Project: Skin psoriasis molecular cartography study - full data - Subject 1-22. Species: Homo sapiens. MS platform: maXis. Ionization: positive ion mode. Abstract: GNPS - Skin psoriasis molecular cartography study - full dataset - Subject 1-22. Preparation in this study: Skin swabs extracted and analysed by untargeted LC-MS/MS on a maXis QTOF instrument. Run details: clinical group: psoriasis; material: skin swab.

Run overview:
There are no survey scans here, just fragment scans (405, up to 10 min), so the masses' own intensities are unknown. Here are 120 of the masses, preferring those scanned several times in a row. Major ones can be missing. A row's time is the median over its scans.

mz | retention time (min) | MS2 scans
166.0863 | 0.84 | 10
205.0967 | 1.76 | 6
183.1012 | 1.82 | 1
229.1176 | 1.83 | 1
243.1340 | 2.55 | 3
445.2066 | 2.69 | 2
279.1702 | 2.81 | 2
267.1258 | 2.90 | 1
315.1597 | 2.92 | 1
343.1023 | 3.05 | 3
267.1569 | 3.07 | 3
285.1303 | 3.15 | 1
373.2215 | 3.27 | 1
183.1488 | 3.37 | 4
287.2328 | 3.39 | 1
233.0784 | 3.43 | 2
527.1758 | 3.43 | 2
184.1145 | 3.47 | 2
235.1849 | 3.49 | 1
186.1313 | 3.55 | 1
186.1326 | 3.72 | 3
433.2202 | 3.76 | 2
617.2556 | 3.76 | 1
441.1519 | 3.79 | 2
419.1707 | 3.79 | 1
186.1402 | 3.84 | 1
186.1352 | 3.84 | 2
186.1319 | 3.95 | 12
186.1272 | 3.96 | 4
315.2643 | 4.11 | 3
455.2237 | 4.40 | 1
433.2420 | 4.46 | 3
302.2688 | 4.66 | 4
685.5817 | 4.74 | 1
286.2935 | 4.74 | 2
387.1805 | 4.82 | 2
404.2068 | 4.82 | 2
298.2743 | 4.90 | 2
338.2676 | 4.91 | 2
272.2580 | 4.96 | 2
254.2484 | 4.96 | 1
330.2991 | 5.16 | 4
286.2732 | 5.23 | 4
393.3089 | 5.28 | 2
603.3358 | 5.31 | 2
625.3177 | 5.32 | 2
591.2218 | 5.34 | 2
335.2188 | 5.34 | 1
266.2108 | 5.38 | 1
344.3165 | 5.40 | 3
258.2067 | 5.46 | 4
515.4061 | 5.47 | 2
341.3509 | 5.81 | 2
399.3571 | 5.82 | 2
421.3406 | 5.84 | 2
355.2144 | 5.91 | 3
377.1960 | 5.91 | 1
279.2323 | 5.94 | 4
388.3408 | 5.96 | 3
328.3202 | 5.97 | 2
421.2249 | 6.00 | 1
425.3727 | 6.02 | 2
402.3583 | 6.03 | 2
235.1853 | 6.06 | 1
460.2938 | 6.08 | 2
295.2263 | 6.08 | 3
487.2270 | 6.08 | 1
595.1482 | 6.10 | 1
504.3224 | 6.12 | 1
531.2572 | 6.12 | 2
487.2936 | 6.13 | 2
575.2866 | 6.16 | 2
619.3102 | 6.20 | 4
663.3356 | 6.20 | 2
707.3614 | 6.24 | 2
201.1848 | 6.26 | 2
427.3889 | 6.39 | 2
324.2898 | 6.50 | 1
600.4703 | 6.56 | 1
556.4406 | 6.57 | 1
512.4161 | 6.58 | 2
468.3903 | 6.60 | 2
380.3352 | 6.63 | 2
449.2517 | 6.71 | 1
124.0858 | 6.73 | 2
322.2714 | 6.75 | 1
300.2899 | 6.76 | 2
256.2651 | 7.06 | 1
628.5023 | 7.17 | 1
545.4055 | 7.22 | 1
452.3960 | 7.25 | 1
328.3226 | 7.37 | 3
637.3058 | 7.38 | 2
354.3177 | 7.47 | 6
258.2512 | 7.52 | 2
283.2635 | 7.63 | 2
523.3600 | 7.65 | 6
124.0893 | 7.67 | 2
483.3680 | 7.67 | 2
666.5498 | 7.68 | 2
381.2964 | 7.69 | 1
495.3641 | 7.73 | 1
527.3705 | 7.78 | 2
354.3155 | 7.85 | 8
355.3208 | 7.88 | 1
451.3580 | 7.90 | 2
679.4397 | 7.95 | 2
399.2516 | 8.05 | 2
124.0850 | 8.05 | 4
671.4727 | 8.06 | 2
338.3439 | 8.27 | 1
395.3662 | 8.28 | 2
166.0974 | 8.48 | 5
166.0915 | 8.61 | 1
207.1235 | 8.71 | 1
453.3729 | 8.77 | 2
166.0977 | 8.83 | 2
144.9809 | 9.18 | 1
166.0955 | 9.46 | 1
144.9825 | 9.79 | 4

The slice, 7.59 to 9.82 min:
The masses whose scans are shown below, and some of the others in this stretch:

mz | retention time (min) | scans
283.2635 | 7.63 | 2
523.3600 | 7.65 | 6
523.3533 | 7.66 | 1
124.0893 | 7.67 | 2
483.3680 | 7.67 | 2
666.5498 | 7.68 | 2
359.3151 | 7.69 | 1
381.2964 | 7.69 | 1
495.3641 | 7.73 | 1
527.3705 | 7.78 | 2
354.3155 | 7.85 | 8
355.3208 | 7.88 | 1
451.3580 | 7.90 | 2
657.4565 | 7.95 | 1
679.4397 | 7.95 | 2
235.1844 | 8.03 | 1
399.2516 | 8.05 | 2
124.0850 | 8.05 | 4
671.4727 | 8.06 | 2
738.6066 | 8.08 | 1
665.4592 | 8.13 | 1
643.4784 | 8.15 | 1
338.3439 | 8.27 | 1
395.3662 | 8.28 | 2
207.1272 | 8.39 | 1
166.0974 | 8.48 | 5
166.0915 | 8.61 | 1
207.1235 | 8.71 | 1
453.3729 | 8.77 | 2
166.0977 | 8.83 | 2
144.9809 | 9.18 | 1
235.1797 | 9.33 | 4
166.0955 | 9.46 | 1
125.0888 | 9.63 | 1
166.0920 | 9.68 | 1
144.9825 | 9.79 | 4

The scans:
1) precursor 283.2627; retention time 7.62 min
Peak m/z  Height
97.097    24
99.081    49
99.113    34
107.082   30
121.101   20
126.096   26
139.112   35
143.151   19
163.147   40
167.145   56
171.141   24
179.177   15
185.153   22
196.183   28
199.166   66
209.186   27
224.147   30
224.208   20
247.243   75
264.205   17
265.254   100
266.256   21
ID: Neutral losses: 2 H2O to 247.243. Low-mass fragments fit 139.112 C9H15O+, 99.081 C6H11O+. Formula: undetermined. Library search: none.

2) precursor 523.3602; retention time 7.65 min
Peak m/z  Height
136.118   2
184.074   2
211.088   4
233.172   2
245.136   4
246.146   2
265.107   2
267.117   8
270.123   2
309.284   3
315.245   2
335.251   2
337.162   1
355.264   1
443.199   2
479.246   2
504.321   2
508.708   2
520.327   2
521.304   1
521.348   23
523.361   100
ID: Tentative composition C28H52NaO7+. This scan alone may not settle the call.

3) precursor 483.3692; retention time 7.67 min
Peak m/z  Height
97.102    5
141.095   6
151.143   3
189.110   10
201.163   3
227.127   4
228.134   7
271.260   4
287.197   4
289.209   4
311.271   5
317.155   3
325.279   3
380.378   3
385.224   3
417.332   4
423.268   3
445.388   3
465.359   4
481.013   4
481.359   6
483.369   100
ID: Tentative composition C28H51O6+. May be an in-source fragment.

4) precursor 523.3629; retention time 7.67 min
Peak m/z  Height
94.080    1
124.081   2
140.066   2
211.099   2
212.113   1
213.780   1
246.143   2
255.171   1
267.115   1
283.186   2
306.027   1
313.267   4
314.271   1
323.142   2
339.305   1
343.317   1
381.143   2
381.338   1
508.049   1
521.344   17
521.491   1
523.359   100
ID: Tentative composition C28H52NaO7+. This scan alone may not settle the call.

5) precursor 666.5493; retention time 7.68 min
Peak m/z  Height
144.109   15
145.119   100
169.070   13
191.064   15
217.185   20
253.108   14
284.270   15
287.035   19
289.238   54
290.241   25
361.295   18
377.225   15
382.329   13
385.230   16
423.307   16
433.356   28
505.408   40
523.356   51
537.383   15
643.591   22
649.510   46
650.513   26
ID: Tentative composition C36H76NO9+. This scan alone may not settle the call.

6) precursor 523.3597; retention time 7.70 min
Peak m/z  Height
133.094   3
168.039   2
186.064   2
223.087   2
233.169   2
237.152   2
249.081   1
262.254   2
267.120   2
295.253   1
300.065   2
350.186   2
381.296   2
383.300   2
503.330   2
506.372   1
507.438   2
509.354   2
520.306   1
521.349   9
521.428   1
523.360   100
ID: Tentative composition C28H52NaO7+. This scan alone may not settle the call.

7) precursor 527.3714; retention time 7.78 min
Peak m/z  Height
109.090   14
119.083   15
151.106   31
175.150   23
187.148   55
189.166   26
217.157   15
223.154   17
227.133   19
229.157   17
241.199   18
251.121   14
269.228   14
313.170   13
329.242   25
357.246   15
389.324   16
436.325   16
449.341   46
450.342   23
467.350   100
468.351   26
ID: The ion is C33H51O5+. This scan alone may not settle the call. Much of the strong signal is not assigned to this ion.

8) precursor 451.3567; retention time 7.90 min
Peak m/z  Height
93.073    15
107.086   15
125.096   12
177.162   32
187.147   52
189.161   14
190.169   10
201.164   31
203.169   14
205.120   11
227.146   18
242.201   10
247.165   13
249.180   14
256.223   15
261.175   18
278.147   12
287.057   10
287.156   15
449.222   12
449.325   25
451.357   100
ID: Tentative composition C31H47O2+.

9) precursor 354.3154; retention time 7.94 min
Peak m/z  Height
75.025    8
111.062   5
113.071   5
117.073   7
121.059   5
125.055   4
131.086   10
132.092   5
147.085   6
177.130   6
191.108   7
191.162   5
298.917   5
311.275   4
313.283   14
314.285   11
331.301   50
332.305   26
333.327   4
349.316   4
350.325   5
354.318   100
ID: Low-mass fragments fit 131.086 C10H11+, 113.071 C5H9N2O+. Formula: undetermined. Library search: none.

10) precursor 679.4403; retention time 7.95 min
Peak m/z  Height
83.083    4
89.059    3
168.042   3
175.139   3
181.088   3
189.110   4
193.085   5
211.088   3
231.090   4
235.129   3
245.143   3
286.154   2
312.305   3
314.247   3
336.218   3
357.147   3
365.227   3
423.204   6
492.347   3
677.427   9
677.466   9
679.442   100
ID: The ion is C36H64NaO10+. This scan alone may not settle the call.

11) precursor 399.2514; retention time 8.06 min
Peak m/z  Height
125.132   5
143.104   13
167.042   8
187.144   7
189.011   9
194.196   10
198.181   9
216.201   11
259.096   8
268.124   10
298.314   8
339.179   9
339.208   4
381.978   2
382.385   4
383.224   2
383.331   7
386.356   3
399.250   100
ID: Tentative composition C23H36NaO4+. This scan alone may not settle the call.

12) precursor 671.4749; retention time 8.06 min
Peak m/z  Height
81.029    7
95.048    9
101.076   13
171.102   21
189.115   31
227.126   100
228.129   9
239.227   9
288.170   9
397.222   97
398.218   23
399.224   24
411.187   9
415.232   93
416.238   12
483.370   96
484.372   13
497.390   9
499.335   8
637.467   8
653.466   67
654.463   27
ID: Tentative composition C37H67O10+.
Peak assignments: 95.048 = C6H7O+; 171.102 = C9H15O3+; 227.126 = C12H19O4+; 397.222 = C21H33O7+; 415.232 = C21H35O8+; 416.238 = C21H36O8+•; 483.370 = C28H51O6+; 653.466 = C37H65O9+ (loss of H2O)

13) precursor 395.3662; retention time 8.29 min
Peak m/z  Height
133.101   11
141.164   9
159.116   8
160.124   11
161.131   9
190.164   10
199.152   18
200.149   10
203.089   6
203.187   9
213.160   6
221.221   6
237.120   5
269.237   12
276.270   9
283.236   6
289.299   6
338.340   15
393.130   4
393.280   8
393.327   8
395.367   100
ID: Tentative composition C29H47+. This scan alone may not settle the call.

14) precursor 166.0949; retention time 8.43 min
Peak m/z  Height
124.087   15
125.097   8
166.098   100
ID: Likely formula C8H11N3O ([M+H]+, ion C8H12N3O+).
Peak assignments: 124.087 = C6H10N3+ (loss of C2H2O); 166.098 = C8H12N3O+ precursor

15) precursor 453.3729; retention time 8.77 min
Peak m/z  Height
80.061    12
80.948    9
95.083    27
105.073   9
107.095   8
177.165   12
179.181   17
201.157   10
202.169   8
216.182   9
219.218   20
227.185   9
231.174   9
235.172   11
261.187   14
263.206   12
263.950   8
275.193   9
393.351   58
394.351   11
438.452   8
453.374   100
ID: Tentative composition C31H49O2+.

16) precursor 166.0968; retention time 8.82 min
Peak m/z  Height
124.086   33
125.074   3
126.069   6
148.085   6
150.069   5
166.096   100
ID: Likely formula C8H11N3O ([M+H]+, ion C8H12N3O+). This scan alone may not settle the call.
Chance of each structure for C8H11N3O [M+H]+: N-(2,5-dimethylpyrimidin-4-yl)acetamide, CC(=O)Nc1nc(C)ncc1C (in silico) 6%; N-(2,6-dimethylpyrimidin-4-yl)acetamide, CC(=O)Nc1cc(C)nc(C)n1 (in silico) 4%; N-(4,6-dimethylpyrimidin-2-yl)acetamide, CC(=O)Nc1nc(C)cc(C)n1 4%; something else 86%
Peak assignments: 124.086 = C6H10N3+ (loss of C2H2O); 166.096 = C8H12N3O+ precursor

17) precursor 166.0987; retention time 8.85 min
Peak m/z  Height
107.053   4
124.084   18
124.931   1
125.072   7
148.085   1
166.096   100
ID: Tentative composition C8H12N3O+. This scan alone may not settle the call.

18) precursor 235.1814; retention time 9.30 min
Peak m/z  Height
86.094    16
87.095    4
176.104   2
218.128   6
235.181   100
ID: Likely formula C14H22N2O ([M+H]+, ion C14H23N2O+).

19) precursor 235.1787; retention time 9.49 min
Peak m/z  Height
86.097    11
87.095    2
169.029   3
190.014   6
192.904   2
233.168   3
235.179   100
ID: Tentative composition C14H23N2O+. This scan alone may not settle the call.

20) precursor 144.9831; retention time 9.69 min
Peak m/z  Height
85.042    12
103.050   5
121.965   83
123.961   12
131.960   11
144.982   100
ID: Tentative composition C5H2N2NaS+. This scan alone may not settle the call. Much of the strong signal is not assigned to this ion.

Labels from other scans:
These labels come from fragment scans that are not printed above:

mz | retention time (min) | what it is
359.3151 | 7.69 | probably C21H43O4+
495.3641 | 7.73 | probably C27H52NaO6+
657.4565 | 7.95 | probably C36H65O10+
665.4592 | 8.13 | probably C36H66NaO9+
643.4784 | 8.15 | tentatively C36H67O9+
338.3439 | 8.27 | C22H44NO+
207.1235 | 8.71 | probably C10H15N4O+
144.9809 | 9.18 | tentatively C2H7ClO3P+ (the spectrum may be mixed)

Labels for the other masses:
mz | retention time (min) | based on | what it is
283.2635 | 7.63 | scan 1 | unlabelled
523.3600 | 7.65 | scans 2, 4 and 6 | tentatively C28H52NaO7+
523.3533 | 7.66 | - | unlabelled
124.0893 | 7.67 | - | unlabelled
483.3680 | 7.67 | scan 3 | tentatively C28H51O6+
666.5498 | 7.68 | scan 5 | tentatively C36H76NO9+
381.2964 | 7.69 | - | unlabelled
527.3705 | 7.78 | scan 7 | probably C33H51O5+ (the spectrum may be mixed)
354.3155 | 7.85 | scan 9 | unlabelled
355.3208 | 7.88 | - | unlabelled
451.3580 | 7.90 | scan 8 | tentatively C31H47O2+
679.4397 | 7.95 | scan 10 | probably C36H64NaO10+
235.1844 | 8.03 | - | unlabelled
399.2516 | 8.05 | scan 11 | tentatively C23H36NaO4+
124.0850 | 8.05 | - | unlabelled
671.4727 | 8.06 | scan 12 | tentatively C37H67O10+
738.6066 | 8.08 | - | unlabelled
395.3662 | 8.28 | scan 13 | tentatively C29H47+
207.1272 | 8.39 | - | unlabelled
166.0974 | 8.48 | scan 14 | probably C8H11N3O [M+H]+
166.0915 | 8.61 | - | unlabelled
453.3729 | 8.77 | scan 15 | tentatively C31H49O2+
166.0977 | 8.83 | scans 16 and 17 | probably C8H11N3O [M+H]+
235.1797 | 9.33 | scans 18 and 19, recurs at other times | probably C14H22N2O [M+H]+ (perhaps background, or a peak's tail)
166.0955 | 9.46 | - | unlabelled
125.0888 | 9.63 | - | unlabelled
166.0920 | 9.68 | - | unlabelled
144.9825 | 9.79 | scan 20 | tentatively C5H2N2NaS+ (the spectrum may be mixed)